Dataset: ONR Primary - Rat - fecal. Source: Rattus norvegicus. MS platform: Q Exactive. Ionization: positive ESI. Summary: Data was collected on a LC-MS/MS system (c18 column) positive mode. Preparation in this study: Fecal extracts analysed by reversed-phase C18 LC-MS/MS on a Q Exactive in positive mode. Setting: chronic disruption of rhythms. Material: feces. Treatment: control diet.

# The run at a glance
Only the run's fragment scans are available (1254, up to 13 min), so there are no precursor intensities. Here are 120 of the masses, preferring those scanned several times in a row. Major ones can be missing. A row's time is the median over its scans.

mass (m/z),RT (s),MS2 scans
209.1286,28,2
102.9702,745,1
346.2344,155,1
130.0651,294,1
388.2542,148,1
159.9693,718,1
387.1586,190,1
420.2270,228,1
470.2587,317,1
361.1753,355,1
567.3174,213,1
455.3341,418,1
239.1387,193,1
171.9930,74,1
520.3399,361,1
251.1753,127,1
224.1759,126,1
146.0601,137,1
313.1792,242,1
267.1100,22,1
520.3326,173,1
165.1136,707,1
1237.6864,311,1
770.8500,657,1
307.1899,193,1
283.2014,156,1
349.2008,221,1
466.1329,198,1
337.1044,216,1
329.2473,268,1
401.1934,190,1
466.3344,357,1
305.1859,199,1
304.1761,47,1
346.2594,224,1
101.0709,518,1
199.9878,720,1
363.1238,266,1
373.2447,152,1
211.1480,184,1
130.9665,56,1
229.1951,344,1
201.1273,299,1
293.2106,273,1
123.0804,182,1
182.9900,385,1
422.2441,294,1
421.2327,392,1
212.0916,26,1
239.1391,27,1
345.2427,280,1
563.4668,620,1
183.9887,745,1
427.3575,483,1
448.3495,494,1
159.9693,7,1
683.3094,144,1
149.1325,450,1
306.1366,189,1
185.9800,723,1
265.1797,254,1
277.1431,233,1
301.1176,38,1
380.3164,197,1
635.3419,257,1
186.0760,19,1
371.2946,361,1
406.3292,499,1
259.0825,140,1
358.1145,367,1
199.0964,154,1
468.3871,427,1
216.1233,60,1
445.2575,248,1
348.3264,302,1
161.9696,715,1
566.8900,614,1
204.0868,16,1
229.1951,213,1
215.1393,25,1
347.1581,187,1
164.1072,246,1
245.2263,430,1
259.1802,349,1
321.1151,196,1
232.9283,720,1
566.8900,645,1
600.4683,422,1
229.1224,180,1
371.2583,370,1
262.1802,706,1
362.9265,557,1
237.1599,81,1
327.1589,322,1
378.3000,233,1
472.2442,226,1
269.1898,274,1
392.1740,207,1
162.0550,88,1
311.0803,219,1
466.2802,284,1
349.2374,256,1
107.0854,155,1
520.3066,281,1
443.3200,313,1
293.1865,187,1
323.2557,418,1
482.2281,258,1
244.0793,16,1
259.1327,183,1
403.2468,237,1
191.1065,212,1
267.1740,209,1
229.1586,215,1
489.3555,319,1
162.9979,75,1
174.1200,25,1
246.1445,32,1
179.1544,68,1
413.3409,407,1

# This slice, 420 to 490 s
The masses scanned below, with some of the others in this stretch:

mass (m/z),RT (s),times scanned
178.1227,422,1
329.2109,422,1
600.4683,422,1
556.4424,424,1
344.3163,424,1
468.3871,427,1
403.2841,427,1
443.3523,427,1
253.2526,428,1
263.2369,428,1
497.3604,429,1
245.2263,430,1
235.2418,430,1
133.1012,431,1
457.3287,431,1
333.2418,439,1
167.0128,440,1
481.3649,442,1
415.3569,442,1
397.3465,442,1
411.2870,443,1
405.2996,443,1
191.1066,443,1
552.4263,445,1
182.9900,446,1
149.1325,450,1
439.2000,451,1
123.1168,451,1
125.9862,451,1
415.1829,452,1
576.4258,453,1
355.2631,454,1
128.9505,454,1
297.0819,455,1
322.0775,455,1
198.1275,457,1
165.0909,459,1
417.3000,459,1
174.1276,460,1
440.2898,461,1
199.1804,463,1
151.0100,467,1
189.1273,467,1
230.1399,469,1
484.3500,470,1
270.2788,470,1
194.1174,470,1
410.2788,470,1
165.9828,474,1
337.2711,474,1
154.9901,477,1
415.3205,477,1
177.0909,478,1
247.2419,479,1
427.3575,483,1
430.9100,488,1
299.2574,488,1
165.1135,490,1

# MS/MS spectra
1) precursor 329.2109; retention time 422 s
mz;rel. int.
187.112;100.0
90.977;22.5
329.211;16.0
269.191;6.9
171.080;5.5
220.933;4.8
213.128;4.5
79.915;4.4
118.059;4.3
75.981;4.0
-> Likely formula C21H28O3 ([M+H]+, ion C21H29O3+). (p = 0.94).
Peak formulas, by exact mass: m/z 171.080 C12H11O+ | m/z 187.112 C13H15O+ | m/z 213.128 C15H17O+ | m/z 269.191 C19H25O+ | m/z 329.211 C21H29O3+ (precursor)
Ranked candidates for C21H28O3 [M+H]+: methyl 7-oxodehydroabietate, COC(=O)C1(C)CCCC2(C)c3ccc(C(C)C)cc3C(=O)CC12 0.49 | COC(=O)C1(C)CCCC2(C)c3cc(O)c(C(C)C)cc3C=CC12 0.14 | C=C(C)c1cc(O)cc2c1CCC1C(C)(C(=O)OC)CCCC21C 0.06 | other 0.31

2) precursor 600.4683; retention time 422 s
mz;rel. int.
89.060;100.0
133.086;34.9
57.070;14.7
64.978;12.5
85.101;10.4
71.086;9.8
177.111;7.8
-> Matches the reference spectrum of Polidocanol. Formula C30H62O10, ion [M+NH4]+, structure CCCCCCCCCCCCOCCOCCOCCOCCOCCOCCOCCOCCOCCO. Chain isomers are possible.
Peak formulas, by exact mass: m/z 57.070 C4H9+ | m/z 71.086 C5H11+ | m/z 85.101 C6H13+ | m/z 89.060 C4H9O2+ | m/z 133.086 C6H13O3+

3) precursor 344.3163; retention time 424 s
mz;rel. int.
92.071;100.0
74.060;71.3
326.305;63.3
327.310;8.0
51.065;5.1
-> Likely formula C20H41NO3 ([M+H]+, ion C20H42NO3+). (p = 0.98).
Peak formulas, by exact mass: m/z 74.060 C3H8NO+ | m/z 92.071 C3H10NO2+ | m/z 326.305 C20H40NO2+

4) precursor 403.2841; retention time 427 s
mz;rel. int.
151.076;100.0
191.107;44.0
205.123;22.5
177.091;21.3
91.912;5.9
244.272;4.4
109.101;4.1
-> Composition C25H39O4+; not identified further. (p = 1.00).
Peak formulas, by exact mass: m/z 109.101 C8H13+ | m/z 151.076 C9H11O2+ | m/z 177.091 C11H13O2+ | m/z 191.107 C12H15O2+ | m/z 205.123 C13H17O2+

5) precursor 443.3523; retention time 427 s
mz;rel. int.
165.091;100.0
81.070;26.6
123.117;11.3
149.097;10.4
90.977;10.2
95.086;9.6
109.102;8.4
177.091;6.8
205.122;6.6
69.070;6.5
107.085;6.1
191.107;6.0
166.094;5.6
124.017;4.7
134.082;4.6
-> Composition C29H47O3+; not identified further. (p = 1.00).
Peak formulas, by exact mass: m/z 69.070 C5H9+ | m/z 81.070 C6H9+ | m/z 95.086 C7H11+ | m/z 107.085 C8H11+ | m/z 109.102 C8H13+ | m/z 123.117 C9H15+ | m/z 149.097 C10H13O+ | m/z 165.091 C10H13O2+ | m/z 177.091 C11H13O2+ | m/z 191.107 C12H15O2+ | m/z 205.122 C13H17O2+

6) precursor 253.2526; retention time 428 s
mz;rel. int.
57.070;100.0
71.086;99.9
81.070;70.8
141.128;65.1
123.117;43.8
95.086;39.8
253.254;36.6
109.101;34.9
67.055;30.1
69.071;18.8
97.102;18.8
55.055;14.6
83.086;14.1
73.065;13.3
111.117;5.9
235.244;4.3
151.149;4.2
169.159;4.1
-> Composition C17H33O+; not identified further. (p = 1.00).
Peak formulas, by exact mass: m/z 55.055 C4H7+ | m/z 57.070 C4H9+ | m/z 67.055 C5H7+ | m/z 69.071 C5H9+ | m/z 71.086 C5H11+ | m/z 73.065 C4H9O+ | m/z 81.070 C6H9+ | m/z 83.086 C6H11+ | m/z 95.086 C7H11+ | m/z 97.102 C7H13+ | m/z 109.101 C8H13+ | m/z 111.117 C8H15+ | m/z 123.117 C9H15+ | m/z 141.128 C9H17O+ | m/z 151.149 C11H19+ | m/z 169.159 C11H21O+ | m/z 253.254 C17H33O+ (precursor)

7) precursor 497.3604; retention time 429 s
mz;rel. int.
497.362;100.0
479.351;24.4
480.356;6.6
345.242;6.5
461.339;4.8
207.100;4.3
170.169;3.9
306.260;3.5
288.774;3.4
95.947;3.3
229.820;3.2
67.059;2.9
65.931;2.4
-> Likely formula C30H50O4 ([M+Na]+, ion C30H50NaO4+). (p = 0.92). Class: Prenol lipids.
Peak formulas, by exact mass: m/z 207.100 C10H16NaO3+ | m/z 479.351 C30H48NaO3+ | m/z 497.362 C30H50NaO4+ (precursor)
Ranked candidates for C30H50O4 [M+Na]+: Isoiridogermanal, CC(C)=CCCC(C)=CCC(O)C(C)=CCCC1(C)C(CCCO)C(=C(C)C=O)CCC1(C)O 0.08 | CC(C)=CCCC(C)=CC(O)CC(C)=CCCC1(C)C(CCCO)C(=C(C)C=O)CCC1(C)O 0.05 | other 0.87

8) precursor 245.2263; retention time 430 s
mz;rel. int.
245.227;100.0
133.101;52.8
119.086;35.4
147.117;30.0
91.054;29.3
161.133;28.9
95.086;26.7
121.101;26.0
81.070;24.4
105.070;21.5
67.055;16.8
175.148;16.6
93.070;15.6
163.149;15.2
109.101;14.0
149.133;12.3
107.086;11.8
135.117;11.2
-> Composition C18H29+; not identified further. (p = 1.00).
Peak formulas, by exact mass: m/z 67.055 C5H7+ | m/z 81.070 C6H9+ | m/z 91.054 C7H7+ | m/z 93.070 C7H9+ | m/z 95.086 C7H11+ | m/z 105.070 C8H9+ | m/z 107.086 C8H11+ | m/z 109.101 C8H13+ | m/z 119.086 C9H11+ | m/z 121.101 C9H13+ | m/z 133.101 C10H13+ | m/z 135.117 C10H15+ | m/z 147.117 C11H15+ | m/z 149.133 C11H17+ | m/z 161.133 C12H17+ | m/z 163.149 C12H19+ | m/z 175.148 C13H19+ | m/z 245.227 C18H29+ (precursor)

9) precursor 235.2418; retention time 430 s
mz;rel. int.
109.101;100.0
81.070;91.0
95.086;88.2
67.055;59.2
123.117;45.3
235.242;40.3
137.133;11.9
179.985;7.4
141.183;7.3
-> Composition C17H31+; not identified further. (p = 1.00).
Peak formulas, by exact mass: m/z 67.055 C5H7+ | m/z 81.070 C6H9+ | m/z 95.086 C7H11+ | m/z 109.101 C8H13+ | m/z 123.117 C9H15+ | m/z 137.133 C10H17+ | m/z 235.242 C17H31+ (precursor)
Ranked candidates: heptadeca-8,10-dien-7-ol, CCCCCCC=CC=CC(O)CCCCCC as [M+H-H2O]+ 0.14 | heptadeca-9,11-dien-8-ol, CCCCCC=CC=CC(O)CCCCCCC as [M+H-H2O]+ 0.14 | heptadeca-7,9-dien-6-ol, CCCCCCCC=CC=CC(O)CCCCC as [M+H-H2O]+ 0.13 | 3Z,6Z,9Z-Heptadecatriene, CCC=CCC=CCC=CCCCCCCC as [M+H]+ 0.08 | other 0.51

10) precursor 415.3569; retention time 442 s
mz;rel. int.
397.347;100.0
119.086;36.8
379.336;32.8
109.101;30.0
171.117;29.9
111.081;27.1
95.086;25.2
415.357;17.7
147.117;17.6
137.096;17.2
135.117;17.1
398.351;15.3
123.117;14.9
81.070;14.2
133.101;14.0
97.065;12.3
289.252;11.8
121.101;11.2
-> Likely formula C28H46O2 ([M+H]+, ion C28H47O2+). (p = 0.88). Class: Steroids and steroid derivatives.
Peak formulas, by exact mass: m/z 81.070 C6H9+ | m/z 95.086 C7H11+ | m/z 97.065 C6H9O+ | m/z 109.101 C8H13+ | m/z 111.081 C7H11O+ | m/z 119.086 C9H11+ | m/z 121.101 C9H13+ | m/z 123.117 C9H15+ | m/z 133.101 C10H13+ | m/z 135.117 C10H15+ | m/z 137.096 C9H13O+ | m/z 147.117 C11H15+ | m/z 171.117 C13H15+ | m/z 289.252 C20H33O+ | m/z 379.336 C28H43+ | m/z 397.347 C28H45O+ | m/z 415.357 C28H47O2+ (precursor)

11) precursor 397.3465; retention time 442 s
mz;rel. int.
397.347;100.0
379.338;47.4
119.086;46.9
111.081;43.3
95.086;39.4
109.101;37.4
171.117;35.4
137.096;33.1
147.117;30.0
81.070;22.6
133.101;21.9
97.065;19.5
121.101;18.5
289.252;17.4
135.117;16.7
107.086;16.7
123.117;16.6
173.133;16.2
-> Elutes with scan 10, and together they fit one molecule, C28H46O2, as [M+H]+ there and [M+H-H2O]+ here. So this ion is probably C28H45O+.
Peak formulas, by exact mass: m/z 81.070 C6H9+ | m/z 95.086 C7H11+ | m/z 97.065 C6H9O+ | m/z 107.086 C8H11+ | m/z 109.101 C8H13+ | m/z 111.081 C7H11O+ | m/z 119.086 C9H11+ | m/z 121.101 C9H13+ | m/z 123.117 C9H15+ | m/z 133.101 C10H13+ | m/z 135.117 C10H15+ | m/z 137.096 C9H13O+ | m/z 147.117 C11H15+ | m/z 171.117 C13H15+ | m/z 173.133 C13H17+ | m/z 289.252 C20H33O+ | m/z 379.338 C28H43+ | m/z 397.347 C28H45O+ (precursor)

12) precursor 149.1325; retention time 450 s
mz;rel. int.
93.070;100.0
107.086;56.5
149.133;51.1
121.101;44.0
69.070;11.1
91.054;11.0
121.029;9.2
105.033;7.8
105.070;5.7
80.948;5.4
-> Composition C11H17+; not identified further. (p = 1.00).
Peak formulas, by exact mass: m/z 69.070 C5H9+ | m/z 91.054 C7H7+ | m/z 93.070 C7H9+ | m/z 105.070 C8H9+ | m/z 107.086 C8H11+ | m/z 121.101 C9H13+ | m/z 149.133 C11H17+ (precursor)

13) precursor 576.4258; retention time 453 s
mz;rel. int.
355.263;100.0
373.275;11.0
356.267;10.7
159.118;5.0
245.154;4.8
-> Best ion formula, uncertain: C34H58NO6+. (p = 0.57).
Peak formulas, by exact mass: m/z 159.118 C12H15+ | m/z 245.154 C16H21O2+ | m/z 355.263 C24H35O2+ | m/z 373.275 C24H37O3+

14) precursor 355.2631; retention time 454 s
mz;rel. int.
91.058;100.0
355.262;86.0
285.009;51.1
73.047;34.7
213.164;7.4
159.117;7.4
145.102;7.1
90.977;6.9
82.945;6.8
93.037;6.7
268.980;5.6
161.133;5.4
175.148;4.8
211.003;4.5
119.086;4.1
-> Reads as siloxane background ion. (p = 0.95)

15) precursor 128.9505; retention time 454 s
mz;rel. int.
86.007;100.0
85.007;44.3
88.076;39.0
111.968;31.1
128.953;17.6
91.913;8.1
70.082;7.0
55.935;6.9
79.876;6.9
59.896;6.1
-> Best ion formula, uncertain: C2H3Cl2O2+. Some main peaks are unassigned, so the spectrum may be mixed.

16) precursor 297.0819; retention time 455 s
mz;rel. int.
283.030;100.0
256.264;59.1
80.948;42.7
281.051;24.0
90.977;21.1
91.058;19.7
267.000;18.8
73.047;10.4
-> Reads as metal adduct ion. This scan alone may not settle the call. (p = 0.75)

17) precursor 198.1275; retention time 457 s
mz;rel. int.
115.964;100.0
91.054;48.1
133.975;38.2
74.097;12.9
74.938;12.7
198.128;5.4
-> Composition C14H16N+; not identified further. Some main peaks are unassigned, so the spectrum may be mixed.

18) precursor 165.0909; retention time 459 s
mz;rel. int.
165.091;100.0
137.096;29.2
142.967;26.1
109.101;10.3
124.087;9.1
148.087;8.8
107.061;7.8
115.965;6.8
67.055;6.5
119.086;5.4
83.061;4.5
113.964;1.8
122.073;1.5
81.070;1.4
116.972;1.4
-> Composition C10H13O2+; not identified further. Possibly formed in the source.

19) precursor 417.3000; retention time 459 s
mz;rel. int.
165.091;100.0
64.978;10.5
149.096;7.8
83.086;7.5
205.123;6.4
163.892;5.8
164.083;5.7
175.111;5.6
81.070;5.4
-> Likely formula C26H40O4 ([M+H]+, ion C26H41O4+). (p = 0.85).
Peak formulas, by exact mass: m/z 81.070 C6H9+ | m/z 83.086 C6H11+ | m/z 149.096 C10H13O+ | m/z 165.091 C10H13O2+ | m/z 205.123 C13H17O2+
Ranked candidates for C26H40O4 [M+H]+: Cc1c(C)c2c(c(C)c1OCC(=O)O)CCC(C)(C=CCC(C)CCCC(C)C)O2 0.07 | CC(=CCCCCC(C)C(=O)O)CCCC1(C)CCc2c(C)c(O)c(C)c(C)c2O1 0.05 | CCCCCCCC=CC1(C)CCc2c(C)c(OCCCC(=O)O)c(C)c(C)c2O1 0.04 | CC(=CCCC(C)CCCC1(C)CCc2c(C)c(O)c(C)c(C)c2O1)CCC(=O)O (in silico) 0.03 | other 0.81

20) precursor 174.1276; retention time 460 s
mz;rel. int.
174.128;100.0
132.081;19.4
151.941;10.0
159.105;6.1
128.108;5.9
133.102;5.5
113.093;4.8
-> Likely formula C12H15N ([M+H]+, ion C12H16N+).

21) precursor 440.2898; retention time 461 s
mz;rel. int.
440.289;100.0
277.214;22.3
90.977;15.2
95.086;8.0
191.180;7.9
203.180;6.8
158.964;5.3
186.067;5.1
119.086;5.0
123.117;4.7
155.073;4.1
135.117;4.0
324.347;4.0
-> Low-mass fragments fit 135.117 C10H15+, 123.117 C9H15+, 119.086 C9H11+, 95.086 C7H11+.

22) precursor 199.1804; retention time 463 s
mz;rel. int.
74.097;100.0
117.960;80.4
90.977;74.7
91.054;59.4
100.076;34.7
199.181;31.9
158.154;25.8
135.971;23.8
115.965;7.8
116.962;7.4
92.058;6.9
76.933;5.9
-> Best ion formula, uncertain: C11H23N2O+. (p = 0.61). Class: Organic carbonic acids and derivatives.
Peak formulas, by exact mass: m/z 74.097 C4H12N+ | m/z 91.054 C7H7+ | m/z 100.076 C5H10NO+ | m/z 158.154 C9H20NO+ | m/z 199.181 C11H23N2O+ (precursor)
Ranked candidates for C11H22N2O [M+H]+: 3-cyclohexyl-1,1-diethylurea, CCN(CC)C(=O)NC1CCCCC1 0.49 | other 0.51

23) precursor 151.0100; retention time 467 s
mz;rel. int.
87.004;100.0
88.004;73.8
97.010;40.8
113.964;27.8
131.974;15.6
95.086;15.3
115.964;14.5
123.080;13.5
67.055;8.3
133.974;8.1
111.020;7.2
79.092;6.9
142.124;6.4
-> Unknown.

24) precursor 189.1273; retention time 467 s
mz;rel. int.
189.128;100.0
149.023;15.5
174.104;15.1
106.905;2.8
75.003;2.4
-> Composition C13H17O+; not identified further. This scan alone may not settle the call.

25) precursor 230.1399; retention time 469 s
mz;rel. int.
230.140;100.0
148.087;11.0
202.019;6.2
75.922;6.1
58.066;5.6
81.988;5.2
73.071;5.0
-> Best ion formula, uncertain: C12H16N5+. This scan alone may not settle the call.

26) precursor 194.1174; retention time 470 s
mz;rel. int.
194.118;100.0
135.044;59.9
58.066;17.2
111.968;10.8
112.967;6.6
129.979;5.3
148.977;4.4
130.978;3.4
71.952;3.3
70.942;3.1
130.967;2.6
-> Likely formula C11H16NO2 ([M]+, ion C11H16NO2+). (p = 0.75).
Peak formulas, by exact mass: m/z 58.066 C3H8N+ | m/z 135.044 C8H7O2+ | m/z 194.118 C11H16NO2+ (precursor)
Ranked candidates for C11H16NO2 [M]+: (4-carboxyphenyl)methyl-trimethylazanium, C[N+](C)(C)Cc1ccc(C(=O)O)cc1 0.53 | other 0.47

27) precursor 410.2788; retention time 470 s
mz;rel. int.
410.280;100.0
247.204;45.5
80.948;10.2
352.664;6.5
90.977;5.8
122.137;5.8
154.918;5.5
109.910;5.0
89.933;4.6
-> Best ion formula, uncertain: C25H36N3O2+. This scan alone may not settle the call. (p = 0.75).
Peak formulas, by exact mass: m/z 247.204 C15H25N3+• | m/z 410.280 C25H36N3O2+ (precursor)

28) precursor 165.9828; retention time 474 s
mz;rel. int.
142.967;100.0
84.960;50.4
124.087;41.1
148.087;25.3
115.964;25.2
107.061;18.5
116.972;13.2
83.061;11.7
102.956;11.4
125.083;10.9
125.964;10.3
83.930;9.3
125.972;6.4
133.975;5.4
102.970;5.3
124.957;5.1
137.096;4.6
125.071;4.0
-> Reads as inorganic or metal-containing ion. (p = 0.80)

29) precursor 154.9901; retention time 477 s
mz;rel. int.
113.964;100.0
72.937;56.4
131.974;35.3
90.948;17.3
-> Reads as inorganic or metal-containing ion. (p = 0.80)

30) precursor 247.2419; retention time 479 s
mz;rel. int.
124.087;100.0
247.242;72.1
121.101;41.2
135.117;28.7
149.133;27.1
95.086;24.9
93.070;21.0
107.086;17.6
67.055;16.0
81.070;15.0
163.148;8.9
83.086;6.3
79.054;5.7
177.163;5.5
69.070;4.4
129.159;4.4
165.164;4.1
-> Composition C18H31+; not identified further. (p = 1.00).
Peak formulas, by exact mass: m/z 67.055 C5H7+ | m/z 69.070 C5H9+ | m/z 79.054 C6H7+ | m/z 81.070 C6H9+ | m/z 83.086 C6H11+ | m/z 93.070 C7H9+ | m/z 95.086 C7H11+ | m/z 107.086 C8H11+ | m/z 121.101 C9H13+ | m/z 135.117 C10H15+ | m/z 149.133 C11H17+ | m/z 163.148 C12H19+ | m/z 165.164 C12H21+ | m/z 247.242 C18H31+ (precursor)
Ranked candidates: octadeca-7,9,12-trien-6-ol, CCCCCC=CCC=CC=CC(O)CCCCC as [M+H-H2O]+ 0.16 | octadeca-9,12,15-trien-8-ol, CCC=CCC=CCC=CC(O)CCCCCCC as [M+H-H2O]+ 0.08 | octadeca-3,6,9,12-tetraene, CCC=CCC=CCC=CCC=CCCCCC as [M+H]+ 0.06 | other 0.70

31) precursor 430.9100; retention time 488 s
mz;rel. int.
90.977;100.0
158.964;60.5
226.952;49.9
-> Reads as salt cluster ion. (p = 0.80)

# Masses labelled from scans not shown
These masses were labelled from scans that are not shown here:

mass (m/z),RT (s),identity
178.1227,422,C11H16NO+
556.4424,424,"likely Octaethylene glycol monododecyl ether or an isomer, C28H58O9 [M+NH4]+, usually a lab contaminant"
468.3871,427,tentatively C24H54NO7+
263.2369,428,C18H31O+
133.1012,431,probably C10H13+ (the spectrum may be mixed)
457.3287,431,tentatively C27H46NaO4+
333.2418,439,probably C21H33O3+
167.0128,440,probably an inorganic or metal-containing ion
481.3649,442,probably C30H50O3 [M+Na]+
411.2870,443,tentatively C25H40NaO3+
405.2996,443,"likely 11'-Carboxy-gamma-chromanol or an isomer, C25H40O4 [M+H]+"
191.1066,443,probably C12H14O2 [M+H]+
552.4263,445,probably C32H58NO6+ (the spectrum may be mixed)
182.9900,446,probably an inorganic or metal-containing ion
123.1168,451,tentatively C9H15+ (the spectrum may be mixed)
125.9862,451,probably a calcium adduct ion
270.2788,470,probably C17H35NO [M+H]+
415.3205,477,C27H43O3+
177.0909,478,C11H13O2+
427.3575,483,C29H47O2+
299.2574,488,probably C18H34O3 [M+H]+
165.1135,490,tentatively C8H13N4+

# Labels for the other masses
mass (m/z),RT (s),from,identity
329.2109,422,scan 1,probably C21H28O3 [M+H]+
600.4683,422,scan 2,"putatively Polidocanol or an isomer, C30H62O10 [M+NH4]+, usually a lab contaminant"
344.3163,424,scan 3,probably C20H41NO3 [M+H]+
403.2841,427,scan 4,C25H39O4+
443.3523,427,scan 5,C29H47O3+
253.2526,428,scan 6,C17H33O+
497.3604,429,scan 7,probably C30H50O4 [M+Na]+
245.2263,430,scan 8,C18H29+
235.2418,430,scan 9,C17H31+
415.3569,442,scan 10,probably C28H46O2 [M+H]+
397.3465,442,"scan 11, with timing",probably [M+H-H2O]+ of the molecule that gives 415.3569 (C28H46O2)
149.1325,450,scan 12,C11H17+
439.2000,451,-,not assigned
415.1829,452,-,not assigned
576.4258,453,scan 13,tentatively C34H58NO6+
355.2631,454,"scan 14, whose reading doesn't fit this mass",not assigned
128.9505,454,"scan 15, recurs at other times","tentatively C2H3Cl2O2+ (the spectrum may be mixed) (perhaps background, or a peak's tail)"
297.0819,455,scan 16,probably a metal adduct ion
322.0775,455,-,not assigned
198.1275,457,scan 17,probably C14H16N+ (the spectrum may be mixed)
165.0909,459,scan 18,probably C10H13O2+
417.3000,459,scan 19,probably C26H40O4 [M+H]+
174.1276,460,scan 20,probably C12H15N [M+H]+
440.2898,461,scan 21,not assigned
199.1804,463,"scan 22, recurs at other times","tentatively C11H23N2O+ (perhaps background, or a peak's tail)"
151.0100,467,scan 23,not assigned
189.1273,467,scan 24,probably C13H17O+
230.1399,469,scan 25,tentatively C12H16N5+
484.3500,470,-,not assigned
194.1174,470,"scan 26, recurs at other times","probably C11H16NO2 [M]+ (perhaps background, or a peak's tail)"
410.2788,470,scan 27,tentatively C25H36N3O2+
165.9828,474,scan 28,probably an inorganic or metal-containing ion
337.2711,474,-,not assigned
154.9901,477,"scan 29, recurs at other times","probably an inorganic or metal-containing ion (perhaps background, or a peak's tail)"
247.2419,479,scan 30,C18H31+
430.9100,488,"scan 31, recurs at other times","probably a salt cluster ion (perhaps background, or a peak's tail)"

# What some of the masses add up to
- At 442 s, 2 masses probably come from one molecule, C28H46O2: 415.3569 [M+H]+ and 397.3465 [M+H-H2O]+.